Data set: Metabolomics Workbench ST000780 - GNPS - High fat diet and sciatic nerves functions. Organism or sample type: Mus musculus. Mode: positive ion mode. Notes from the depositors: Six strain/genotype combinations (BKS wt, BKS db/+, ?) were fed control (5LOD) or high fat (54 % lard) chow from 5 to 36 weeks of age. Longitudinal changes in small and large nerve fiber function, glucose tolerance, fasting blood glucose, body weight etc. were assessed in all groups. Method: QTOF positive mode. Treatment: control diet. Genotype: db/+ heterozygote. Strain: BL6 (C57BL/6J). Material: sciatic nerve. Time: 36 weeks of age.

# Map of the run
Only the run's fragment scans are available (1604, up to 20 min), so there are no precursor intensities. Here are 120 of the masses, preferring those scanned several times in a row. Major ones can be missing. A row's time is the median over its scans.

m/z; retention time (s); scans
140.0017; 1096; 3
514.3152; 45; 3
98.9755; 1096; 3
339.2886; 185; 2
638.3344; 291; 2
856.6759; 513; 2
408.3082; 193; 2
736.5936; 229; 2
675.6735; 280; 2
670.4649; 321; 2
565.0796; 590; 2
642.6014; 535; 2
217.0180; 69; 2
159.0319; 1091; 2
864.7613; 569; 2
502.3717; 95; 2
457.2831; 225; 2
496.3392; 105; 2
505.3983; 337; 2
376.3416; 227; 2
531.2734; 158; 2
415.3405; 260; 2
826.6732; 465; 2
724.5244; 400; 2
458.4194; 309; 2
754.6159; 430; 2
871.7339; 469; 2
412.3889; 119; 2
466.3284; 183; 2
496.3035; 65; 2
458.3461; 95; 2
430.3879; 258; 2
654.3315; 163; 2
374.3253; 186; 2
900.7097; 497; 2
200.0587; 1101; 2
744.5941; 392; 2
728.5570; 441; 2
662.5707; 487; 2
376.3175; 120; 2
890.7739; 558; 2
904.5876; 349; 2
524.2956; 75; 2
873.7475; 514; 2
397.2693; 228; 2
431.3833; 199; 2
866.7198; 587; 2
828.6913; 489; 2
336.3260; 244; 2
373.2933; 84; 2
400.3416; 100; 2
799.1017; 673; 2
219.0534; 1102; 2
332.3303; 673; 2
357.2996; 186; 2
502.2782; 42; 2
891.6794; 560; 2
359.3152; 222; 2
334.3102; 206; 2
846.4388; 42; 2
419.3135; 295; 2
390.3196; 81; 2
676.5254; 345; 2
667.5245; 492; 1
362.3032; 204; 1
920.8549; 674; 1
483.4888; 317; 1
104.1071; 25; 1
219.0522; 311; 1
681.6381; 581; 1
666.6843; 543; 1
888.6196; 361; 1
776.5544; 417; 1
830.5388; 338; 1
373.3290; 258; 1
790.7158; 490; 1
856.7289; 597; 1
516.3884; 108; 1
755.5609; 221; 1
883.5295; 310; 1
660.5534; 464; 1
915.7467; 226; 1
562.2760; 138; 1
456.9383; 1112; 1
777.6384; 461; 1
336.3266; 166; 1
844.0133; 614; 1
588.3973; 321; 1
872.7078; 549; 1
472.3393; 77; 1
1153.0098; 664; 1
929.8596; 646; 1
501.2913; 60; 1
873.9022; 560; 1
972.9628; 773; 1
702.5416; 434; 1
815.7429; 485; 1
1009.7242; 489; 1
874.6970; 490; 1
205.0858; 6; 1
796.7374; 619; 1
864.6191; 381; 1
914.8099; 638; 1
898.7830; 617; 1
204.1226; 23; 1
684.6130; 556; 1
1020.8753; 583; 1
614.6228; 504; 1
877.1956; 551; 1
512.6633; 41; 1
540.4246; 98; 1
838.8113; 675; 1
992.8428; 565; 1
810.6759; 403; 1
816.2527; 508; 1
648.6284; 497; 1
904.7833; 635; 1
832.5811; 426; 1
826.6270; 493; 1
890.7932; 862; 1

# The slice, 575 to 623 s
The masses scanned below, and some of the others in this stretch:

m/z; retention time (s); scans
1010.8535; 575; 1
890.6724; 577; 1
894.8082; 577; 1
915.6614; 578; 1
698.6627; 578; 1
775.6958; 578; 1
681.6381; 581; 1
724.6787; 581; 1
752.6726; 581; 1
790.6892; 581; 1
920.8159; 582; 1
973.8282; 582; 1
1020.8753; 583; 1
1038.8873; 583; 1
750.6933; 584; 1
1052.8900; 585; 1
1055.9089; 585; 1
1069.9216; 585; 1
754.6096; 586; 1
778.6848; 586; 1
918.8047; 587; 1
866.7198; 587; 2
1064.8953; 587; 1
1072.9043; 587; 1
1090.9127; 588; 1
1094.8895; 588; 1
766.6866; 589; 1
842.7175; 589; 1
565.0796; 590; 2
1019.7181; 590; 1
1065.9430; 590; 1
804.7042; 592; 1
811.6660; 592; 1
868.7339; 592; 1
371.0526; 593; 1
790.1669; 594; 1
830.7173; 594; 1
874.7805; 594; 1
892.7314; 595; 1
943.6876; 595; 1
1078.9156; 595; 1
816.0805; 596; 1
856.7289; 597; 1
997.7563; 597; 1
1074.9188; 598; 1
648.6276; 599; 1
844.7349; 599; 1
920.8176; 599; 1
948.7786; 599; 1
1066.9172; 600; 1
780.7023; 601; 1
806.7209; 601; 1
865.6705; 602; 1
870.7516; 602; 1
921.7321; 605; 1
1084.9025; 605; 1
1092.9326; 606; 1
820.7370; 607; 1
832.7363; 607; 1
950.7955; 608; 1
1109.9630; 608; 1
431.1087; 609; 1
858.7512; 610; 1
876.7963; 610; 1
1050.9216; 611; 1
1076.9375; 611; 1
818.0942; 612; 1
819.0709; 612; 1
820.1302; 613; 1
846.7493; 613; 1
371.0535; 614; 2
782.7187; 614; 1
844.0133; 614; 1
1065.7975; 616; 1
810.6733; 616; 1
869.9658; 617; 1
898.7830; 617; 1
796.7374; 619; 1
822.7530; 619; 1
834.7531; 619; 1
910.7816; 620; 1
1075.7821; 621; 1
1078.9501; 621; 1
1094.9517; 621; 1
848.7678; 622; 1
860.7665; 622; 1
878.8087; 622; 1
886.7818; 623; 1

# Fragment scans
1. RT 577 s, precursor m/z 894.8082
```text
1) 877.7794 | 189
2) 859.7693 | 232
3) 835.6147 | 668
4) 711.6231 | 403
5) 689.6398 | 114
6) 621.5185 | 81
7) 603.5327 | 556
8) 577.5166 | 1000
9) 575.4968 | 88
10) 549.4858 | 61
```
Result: Best ion formula, uncertain: C55H108NO7+.

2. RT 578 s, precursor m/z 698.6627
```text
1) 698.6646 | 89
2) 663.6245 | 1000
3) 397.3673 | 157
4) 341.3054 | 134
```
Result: Best ion formula, uncertain: C43H88NO5+.
Peak assignments: 341.3054 = C21H41O3+; 397.3673 = C25H49O3+; 663.6245 = C43H83O4+; 698.6646 = C43H88NO5+ (precursor)

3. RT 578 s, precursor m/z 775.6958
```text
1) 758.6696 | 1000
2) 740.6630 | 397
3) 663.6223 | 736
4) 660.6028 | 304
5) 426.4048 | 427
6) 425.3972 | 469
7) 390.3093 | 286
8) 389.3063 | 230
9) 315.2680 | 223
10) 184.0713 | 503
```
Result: Precursor loses NH3 to 758.6696, H2O + NH3 to 740.6630.

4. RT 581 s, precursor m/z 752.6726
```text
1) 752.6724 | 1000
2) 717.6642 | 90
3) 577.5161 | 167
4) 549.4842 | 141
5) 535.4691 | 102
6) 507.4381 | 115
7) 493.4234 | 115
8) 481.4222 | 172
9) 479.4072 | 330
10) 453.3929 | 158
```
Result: Ion formula C46H90NO6+; adduct and structure open. Likely class: Glycerolipids.
Peak assignments: 453.3929 = C28H53O4+; 479.4072 = C30H55O4+; 481.4222 = C30H57O4+; 493.4234 = C31H57O4+; 507.4381 = C32H59O4+; 535.4691 = C34H63O4+; 549.4842 = C35H65O4+; 577.5161 = C37H69O4+; 717.6642 = C46H87NO4+•; 752.6724 = C46H90NO6+ (precursor)

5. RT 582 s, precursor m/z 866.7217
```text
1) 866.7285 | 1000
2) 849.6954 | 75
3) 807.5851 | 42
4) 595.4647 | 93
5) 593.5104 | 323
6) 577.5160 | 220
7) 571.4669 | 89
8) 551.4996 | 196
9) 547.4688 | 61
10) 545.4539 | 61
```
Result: C55H96NO6+; most likely C55H92O6 as [M+NH4]+. No structure assigned.
Peak assignments: 545.4539 = C35H61O4+; 547.4688 = C35H63O4+; 551.4996 = C35H67O4+; 577.5160 = C37H69O4+; 593.5104 = C37H69O5+; 849.6954 = C55H93O6+; 866.7285 = C55H96NO6+ (precursor)

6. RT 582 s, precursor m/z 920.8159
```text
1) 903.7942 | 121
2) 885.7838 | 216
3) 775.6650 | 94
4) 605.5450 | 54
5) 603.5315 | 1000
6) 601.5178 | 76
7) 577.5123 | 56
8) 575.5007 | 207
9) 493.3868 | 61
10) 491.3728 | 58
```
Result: Best ion formula, uncertain: C57H110NO7+.
Peak assignments: 491.3728 = C30H51O5+; 575.5007 = C37H67O4+; 603.5315 = C39H71O4+

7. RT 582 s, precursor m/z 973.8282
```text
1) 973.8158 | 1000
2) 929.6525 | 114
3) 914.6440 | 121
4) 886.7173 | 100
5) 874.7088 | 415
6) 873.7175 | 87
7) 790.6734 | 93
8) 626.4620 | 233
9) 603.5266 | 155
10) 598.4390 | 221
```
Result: Best ion formula, uncertain: C56H114N2O8P+.
Peak assignments: 790.6734 = C45H93NO7P+

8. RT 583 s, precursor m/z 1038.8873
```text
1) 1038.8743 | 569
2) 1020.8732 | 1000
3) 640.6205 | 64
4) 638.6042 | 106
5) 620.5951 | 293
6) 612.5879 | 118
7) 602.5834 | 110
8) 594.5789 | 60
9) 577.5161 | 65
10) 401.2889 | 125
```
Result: C62H120NO10+; most likely C62H119NO10 as [M+H]+. No structure assigned. Likely class: Sphingolipids.
Peak assignments: 401.2889 = C22H41O6+; 577.5161 = C37H69O4+; 594.5789 = C38H76NO3+; 602.5834 = C40H76NO2+; 612.5879 = C42H76O2+•; 620.5951 = C40H78NO3+; 638.6042 = C40H80NO4+; 640.6205 = C40H82NO4+; 1020.8732 = C62H118NO9+
Chance of each structure for C62H119NO10 [M+H]+: CCCCCCCCCCCCCC=CC(O)C(COC1OC(CO)C(O)C(O)C1OC(=O)CCCCCCCCCCCCCCC)NC(=O)C(O)CCCCCCCCCCCCCCCCCCCC: 8%; CCCCCCCCCCCC=CC(O)C(COC1OC(CO)C(O)C(O)C1OC(=O)CCCCCCCCCCCCCCC)NC(=O)C(O)CCCCCCCCCCCCCCCCCCCCCC: 5%; something else: 87%

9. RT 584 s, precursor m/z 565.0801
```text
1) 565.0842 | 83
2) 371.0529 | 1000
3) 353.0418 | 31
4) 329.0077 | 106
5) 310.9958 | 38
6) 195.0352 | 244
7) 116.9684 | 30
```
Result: Tentative formulas, best first: C27H22N2O8PS+ 0.13.

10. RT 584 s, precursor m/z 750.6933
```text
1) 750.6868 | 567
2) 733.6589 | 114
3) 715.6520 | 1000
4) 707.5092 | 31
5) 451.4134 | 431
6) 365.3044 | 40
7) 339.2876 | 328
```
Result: Tentative formulas, best first: C47H92NO5+ 0.72. Top candidate: [M+NH4]+ of C47H88O5. Under C47H92NO5+: assigned product ions: 451.4134 C29H55O3+, 365.3044 C23H41O3+, 339.2876 C21H39O3+. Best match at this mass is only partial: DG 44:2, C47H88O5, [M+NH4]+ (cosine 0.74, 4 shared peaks).

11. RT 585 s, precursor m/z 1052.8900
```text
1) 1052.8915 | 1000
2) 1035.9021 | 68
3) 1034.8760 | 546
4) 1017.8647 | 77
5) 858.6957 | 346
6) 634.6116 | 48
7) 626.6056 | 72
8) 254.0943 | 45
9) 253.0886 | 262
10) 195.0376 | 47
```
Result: Best ion formula, uncertain: C63H120NO10+. The selected precursor is its M+2 isotope peak.

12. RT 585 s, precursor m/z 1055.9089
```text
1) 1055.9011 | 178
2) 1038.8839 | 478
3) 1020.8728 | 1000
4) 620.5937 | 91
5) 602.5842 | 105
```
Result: Appears at about the same time as scan 8, and the two masses fit one molecule, C62H119NO10, as [M+H]+ there and [M+NH4]+ here. That would make the ion C62H123N2O10+.
Peak assignments: 602.5842 = C40H76NO2+; 620.5937 = C40H78NO3+; 1020.8728 = C62H118NO9+; 1038.8839 = C62H120NO10+
Chance of each structure for C62H119NO10 [M+NH4]+: CCCCCCCCCCCCCC=CC(O)C(COC1OC(CO)C(O)C(O)C1OC(=O)CCCCCCCCCCCCCCC)NC(=O)C(O)CCCCCCCCCCCCCCCCCCCC: 22%; CCCCCCCCCCCCCC=CC(O)C(COC1OC(CO)C(O)C(O)C1O)NC(=O)CCCCCCCCCCCCCCCCCCCCCOC(=O)CCCCCCCCCCCCCCC (in silico): 15%; CCCCCCCCCC=CC(O)C(COC1OC(CO)C(O)C(O)C1O)NC(=O)CCCCCCCCCCCCCCCCCCCCCCCCCOC(=O)CCCCCCCCCCCCCCC: 4%; something else: 59%

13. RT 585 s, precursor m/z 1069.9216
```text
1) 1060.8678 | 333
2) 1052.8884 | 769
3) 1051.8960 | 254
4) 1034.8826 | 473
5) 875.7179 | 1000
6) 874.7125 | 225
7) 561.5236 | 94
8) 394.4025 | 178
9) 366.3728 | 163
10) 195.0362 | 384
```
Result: Best ion formula, uncertain: C63H125N2O10+. Another ion of the same compound would help confirm this.

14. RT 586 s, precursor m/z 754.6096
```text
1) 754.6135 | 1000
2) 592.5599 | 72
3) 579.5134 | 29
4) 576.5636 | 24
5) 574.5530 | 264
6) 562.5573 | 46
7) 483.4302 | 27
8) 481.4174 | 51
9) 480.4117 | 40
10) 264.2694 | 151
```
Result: C44H84NO8+; most likely C44H83NO8 as [M+H]+. No structure assigned. This scan alone may not settle the call.
Peak assignments: 264.2694 = C18H34N+; 562.5573 = C37H72NO2+; 574.5530 = C38H72NO2+; 592.5599 = C42H72O+•; 754.6135 = C44H84NO8+ (precursor)

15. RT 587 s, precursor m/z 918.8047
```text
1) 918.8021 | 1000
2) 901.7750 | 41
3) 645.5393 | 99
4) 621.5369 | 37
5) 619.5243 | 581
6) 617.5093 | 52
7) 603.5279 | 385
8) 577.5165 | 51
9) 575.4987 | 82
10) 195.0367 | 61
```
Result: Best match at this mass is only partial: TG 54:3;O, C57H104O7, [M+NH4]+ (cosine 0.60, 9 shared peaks).

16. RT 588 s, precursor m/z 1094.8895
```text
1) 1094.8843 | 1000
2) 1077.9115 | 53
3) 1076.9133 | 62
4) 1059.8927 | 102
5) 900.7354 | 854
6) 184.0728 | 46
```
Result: Likely the lipid HexCer 60:5;O3 (C66H121NO9, [M+Na]+). Another ion of the same compound would help confirm this.
Peak assignments: 900.7354 = C55H98NO8+; 1094.8843 = C66H121NNaO9+ (precursor)

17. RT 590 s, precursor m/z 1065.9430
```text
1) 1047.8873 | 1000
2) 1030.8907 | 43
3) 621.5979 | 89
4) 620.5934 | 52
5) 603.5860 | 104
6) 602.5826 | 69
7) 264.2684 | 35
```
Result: Best ion formula, uncertain: C64H125N2O9+. Another ion of the same compound would help confirm this. Some main peaks are unassigned, so the spectrum may be mixed.

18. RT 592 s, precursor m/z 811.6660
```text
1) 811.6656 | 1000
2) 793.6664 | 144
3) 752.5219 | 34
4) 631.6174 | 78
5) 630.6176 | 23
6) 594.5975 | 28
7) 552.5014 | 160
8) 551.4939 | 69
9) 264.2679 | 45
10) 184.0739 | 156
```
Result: Best ion formula, uncertain: C47H92N2O6P+.
Peak assignments: 184.0739 = C5H15NO4P+; 264.2679 = C18H34N+; 594.5975 = C42H76N+; 630.6176 = C42H80NO2+; 811.6656 = C47H92N2O6P+ (precursor)

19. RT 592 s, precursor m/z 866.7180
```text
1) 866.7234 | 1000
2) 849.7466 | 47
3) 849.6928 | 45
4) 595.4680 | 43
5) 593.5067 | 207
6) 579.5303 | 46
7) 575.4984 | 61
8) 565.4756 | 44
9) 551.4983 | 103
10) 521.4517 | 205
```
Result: Level 3: TG 52:7 | C55H92O6 | [M+NH4]+. Only the total of carbons and double bonds is known.
Peak assignments: 595.4680 = C39H63O4+; 849.6928 = C55H93O6+; 866.7234 = C55H96NO6+ (precursor)

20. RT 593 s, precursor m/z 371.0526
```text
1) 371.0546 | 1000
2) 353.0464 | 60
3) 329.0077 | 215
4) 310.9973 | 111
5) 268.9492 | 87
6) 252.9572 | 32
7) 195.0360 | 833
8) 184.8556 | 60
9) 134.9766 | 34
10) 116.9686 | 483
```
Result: Likely metal adduct ion.

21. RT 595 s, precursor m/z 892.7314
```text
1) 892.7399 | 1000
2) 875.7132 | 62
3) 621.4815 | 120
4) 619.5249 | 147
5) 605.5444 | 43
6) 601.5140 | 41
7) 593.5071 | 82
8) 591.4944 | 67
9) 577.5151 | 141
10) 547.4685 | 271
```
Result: [M+NH4]+ of TG 54:8, C57H94O6 (rule-based lipid annotation).
Peak assignments: 547.4685 = C35H63O4+; 577.5151 = C37H69O4+; 591.4944 = C37H67O5+; 875.7132 = C57H95O6+; 892.7399 = C57H98NO6+ (precursor)

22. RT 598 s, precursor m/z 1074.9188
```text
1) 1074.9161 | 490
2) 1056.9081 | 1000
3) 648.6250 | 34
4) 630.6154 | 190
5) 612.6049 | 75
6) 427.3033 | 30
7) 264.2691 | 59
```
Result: C66H124NO9+; most likely C66H123NO9 as [M+H]+. No structure assigned.

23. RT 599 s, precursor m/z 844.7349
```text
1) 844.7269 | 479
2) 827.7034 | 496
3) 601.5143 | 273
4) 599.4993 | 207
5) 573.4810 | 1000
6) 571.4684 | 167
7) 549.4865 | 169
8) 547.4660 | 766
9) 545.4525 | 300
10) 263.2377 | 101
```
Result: Ion formula C53H98NO6+; adduct and structure open.

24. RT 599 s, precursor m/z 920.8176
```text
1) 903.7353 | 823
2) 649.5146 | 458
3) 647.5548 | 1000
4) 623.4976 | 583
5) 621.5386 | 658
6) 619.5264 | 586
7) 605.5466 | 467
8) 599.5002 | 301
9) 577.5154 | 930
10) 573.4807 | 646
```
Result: Best ion formula, uncertain: C57H108NO7+. The selected precursor is its M+2 isotope peak.

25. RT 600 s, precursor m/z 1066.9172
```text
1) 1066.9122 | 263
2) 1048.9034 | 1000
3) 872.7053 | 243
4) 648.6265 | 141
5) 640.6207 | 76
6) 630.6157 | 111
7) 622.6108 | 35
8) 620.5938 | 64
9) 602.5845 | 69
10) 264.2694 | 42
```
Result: Ion formula C64H124NO10+; adduct and structure open.

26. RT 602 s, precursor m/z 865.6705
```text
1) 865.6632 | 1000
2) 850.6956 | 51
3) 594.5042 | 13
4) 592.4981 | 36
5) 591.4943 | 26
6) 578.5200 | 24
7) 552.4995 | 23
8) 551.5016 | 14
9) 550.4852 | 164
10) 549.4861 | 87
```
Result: Best ion formula, uncertain: C53H94KO6+.
Peak assignments: 549.4861 = C35H65O4+; 550.4852 = C37H67K+•; 551.5016 = C35H67O4+; 578.5200 = C39H71K+•; 592.4981 = C39H69KO+•; 865.6632 = C53H94KO6+ (precursor)

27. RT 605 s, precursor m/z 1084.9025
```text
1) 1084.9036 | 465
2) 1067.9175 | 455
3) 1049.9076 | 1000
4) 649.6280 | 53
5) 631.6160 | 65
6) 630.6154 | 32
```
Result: Ion formula C65H123NNaO9+; adduct and structure open. Another ion of the same compound would help confirm this. Some main peaks are unassigned, so the spectrum may be mixed.

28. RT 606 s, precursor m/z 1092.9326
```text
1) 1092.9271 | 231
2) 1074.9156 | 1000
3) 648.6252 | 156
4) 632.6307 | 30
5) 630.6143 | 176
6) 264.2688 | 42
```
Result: Ion formula C66H126NO10+; adduct and structure open.

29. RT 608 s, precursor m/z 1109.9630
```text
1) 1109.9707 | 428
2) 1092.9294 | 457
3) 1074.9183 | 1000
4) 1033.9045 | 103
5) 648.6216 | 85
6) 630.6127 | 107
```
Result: C66H129N2O10+; most likely C66H125NO10 as [M+NH4]+. No structure assigned.

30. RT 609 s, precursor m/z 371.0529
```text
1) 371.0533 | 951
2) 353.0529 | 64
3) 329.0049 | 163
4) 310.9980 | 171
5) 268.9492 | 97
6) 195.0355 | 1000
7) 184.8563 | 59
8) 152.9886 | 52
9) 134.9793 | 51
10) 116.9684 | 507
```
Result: Likely metal adduct ion.

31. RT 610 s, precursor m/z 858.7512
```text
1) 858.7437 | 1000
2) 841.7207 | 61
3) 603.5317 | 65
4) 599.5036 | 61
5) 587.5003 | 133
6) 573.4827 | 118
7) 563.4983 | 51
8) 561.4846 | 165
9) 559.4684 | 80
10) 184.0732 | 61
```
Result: The ion is best explained as C54H100NO6+.
Peak assignments: 559.4684 = C36H63O4+; 561.4846 = C36H65O4+; 587.5003 = C38H67O4+; 599.5036 = C39H67O4+; 603.5317 = C39H71O4+

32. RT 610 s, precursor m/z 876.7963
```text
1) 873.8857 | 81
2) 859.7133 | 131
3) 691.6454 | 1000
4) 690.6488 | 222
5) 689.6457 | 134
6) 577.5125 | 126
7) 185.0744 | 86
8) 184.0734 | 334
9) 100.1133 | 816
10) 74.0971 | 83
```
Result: Fragments with one fitting formula: 100.1133 C6H14N+, 74.0971 C4H12N+.

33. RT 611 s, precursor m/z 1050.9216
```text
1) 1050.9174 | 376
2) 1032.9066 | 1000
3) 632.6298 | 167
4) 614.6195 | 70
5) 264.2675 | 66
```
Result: Ion formula C64H124NO9+; adduct and structure open. This scan alone may not settle the call.

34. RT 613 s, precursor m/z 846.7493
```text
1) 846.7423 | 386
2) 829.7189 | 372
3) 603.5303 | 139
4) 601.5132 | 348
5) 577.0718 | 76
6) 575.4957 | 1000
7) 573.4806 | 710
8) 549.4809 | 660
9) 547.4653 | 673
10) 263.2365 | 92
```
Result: Ion formula C53H100NO6+; adduct and structure open.

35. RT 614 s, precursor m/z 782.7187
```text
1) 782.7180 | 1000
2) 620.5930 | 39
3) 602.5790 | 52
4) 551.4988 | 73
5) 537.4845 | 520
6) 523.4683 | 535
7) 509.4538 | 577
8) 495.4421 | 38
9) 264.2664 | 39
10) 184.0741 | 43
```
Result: [M+NH4]+ of TG 45:0, C48H92O6 (rule-based lipid annotation). Only the total of carbons and double bonds is known.
Peak assignments: 495.4421 = C31H59O4+; 509.4538 = C32H61O4+; 523.4683 = C33H63O4+; 537.4845 = C34H65O4+; 620.5930 = C40H78NO3+; 782.7180 = C48H96NO6+ (precursor)

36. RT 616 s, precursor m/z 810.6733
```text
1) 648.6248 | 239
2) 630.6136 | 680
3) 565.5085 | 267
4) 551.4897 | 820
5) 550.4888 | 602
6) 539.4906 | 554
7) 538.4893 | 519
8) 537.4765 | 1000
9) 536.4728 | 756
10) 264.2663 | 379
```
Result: C48H92NO8+; most likely C48H91NO8 as [M+H]+. No structure assigned.
Peak assignments: 630.6136 = C46H78+•; 648.6248 = C42H82NO3+

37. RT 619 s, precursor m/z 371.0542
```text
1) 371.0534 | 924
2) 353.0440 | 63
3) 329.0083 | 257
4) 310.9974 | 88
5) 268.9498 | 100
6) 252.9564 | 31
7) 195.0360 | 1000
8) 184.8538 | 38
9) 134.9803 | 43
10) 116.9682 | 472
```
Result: Likely metal adduct ion.

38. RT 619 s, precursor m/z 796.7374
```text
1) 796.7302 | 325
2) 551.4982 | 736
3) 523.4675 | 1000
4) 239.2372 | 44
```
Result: Lipid: TG 46:0 (C49H94O6, [M+NH4]+).
Peak assignments: 239.2372 = C16H31O+; 796.7302 = C49H98NO6+ (precursor)

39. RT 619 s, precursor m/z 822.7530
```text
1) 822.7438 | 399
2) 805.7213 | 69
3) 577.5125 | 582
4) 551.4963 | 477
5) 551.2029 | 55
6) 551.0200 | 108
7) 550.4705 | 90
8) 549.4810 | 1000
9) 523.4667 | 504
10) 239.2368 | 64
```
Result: Best ion formula, uncertain: C51H100NO6+. This spectrum alone may not be enough to confirm it. Some main peaks are unassigned, so the spectrum may be mixed.

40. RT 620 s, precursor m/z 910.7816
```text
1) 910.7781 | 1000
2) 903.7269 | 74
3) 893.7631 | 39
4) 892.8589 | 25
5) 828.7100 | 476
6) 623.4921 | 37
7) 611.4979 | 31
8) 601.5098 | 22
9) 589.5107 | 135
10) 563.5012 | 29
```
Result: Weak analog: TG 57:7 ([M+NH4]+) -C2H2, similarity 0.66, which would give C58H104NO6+.

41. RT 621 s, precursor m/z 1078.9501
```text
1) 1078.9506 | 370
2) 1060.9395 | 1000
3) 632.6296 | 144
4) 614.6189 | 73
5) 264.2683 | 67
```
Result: C66H128NO9+; most likely C66H127NO9 as [M+H]+. No structure assigned.

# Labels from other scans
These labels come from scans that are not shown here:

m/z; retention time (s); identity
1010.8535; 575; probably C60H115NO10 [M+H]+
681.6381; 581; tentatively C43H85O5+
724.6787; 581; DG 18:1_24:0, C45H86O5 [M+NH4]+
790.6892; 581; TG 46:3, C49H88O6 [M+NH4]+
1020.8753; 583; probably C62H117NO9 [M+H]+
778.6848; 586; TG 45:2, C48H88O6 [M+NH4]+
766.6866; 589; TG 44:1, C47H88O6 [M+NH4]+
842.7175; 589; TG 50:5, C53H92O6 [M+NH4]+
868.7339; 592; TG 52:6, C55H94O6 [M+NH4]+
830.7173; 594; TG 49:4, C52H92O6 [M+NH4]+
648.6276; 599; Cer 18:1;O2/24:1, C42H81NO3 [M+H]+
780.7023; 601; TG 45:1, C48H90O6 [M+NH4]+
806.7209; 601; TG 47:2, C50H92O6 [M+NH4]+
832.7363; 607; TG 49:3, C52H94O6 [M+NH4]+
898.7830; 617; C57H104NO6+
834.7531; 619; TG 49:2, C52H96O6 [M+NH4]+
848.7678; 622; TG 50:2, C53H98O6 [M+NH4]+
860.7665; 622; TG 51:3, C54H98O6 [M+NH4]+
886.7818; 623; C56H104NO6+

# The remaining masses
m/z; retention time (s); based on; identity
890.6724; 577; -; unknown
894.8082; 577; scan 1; tentatively C55H108NO7+
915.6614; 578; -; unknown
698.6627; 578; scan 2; tentatively C43H88NO5+
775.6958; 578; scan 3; unknown
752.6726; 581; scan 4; C46H90NO6+
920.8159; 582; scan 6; tentatively C57H110NO7+
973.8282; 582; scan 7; tentatively C56H114N2O8P+
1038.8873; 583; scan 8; probably C62H119NO10 [M+H]+
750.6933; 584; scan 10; unknown
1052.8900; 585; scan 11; perhaps an isotope peak of C63H120NO10+
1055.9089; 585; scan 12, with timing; probably [M+NH4]+ of the molecule that gives 1038.8873 (C62H119NO10)
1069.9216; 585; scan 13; tentatively C63H125N2O10+
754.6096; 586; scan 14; probably C44H83NO8 [M+H]+
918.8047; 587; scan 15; unknown
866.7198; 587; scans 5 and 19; TG 52:7, C55H92O6 [M+NH4]+
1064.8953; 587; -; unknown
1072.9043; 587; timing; probably [M+H]+ of the molecule that gives 1094.8895 (likely HexCer 60:5;O3)
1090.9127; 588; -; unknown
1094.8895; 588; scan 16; likely HexCer 60:5;O3, C66H121NO9 [M+Na]+
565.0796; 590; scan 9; unknown
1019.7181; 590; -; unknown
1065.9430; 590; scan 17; tentatively C64H125N2O9+ (the spectrum may be mixed)
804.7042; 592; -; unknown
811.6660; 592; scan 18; tentatively C47H92N2O6P+
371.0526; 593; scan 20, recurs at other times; probably a metal adduct ion (perhaps background, or a peak's tail)
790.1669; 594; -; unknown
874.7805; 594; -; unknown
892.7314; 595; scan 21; TG 54:8, C57H94O6 [M+NH4]+
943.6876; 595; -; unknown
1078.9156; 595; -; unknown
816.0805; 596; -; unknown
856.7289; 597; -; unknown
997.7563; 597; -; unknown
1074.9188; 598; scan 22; probably C66H123NO9 [M+H]+
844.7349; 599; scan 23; probably C53H98NO6+
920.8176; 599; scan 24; perhaps an isotope peak of C57H108NO7+
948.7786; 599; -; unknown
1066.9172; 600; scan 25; probably C64H124NO10+
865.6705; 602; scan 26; tentatively C53H94KO6+
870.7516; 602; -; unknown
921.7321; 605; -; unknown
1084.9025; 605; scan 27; probably C65H123NNaO9+ (the spectrum may be mixed)
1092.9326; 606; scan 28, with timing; probably [M+H]+ of the molecule that gives 1109.9630 (C66H125NO10)
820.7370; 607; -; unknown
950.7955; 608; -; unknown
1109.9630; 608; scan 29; probably C66H125NO10 [M+NH4]+
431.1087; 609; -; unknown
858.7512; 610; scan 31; C54H100NO6+
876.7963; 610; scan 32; unknown
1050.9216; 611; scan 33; probably C64H124NO9+
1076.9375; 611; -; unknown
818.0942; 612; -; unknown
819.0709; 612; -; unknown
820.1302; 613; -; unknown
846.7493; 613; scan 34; probably C53H100NO6+
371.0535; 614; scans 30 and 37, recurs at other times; probably a metal adduct ion (perhaps background, or a peak's tail)
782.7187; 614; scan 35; TG 45:0, C48H92O6 [M+NH4]+
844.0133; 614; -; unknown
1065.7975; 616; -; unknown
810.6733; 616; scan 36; probably C48H91NO8 [M+H]+
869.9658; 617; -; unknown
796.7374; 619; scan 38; TG 46:0, C49H94O6 [M+NH4]+
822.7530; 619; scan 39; tentatively C51H100NO6+ (the spectrum may be mixed)
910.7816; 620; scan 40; unknown
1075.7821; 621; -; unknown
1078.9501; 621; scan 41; probably C66H127NO9 [M+H]+
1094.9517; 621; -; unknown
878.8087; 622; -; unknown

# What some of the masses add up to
- At 583 s, 2 masses probably come from one molecule, C62H119NO10: 1038.8873 [M+H]+ and 1055.9089 [M+NH4]+.
- At 588 s, 2 masses probably come from one molecule, likely HexCer 60:5;O3 (C66H121NO9): 1094.8895 [M+Na]+ and 1072.9043 [M+H]+.
- At 608 s, 2 masses probably come from one molecule, C66H125NO10: 1109.9630 [M+NH4]+ and 1092.9326 [M+H]+.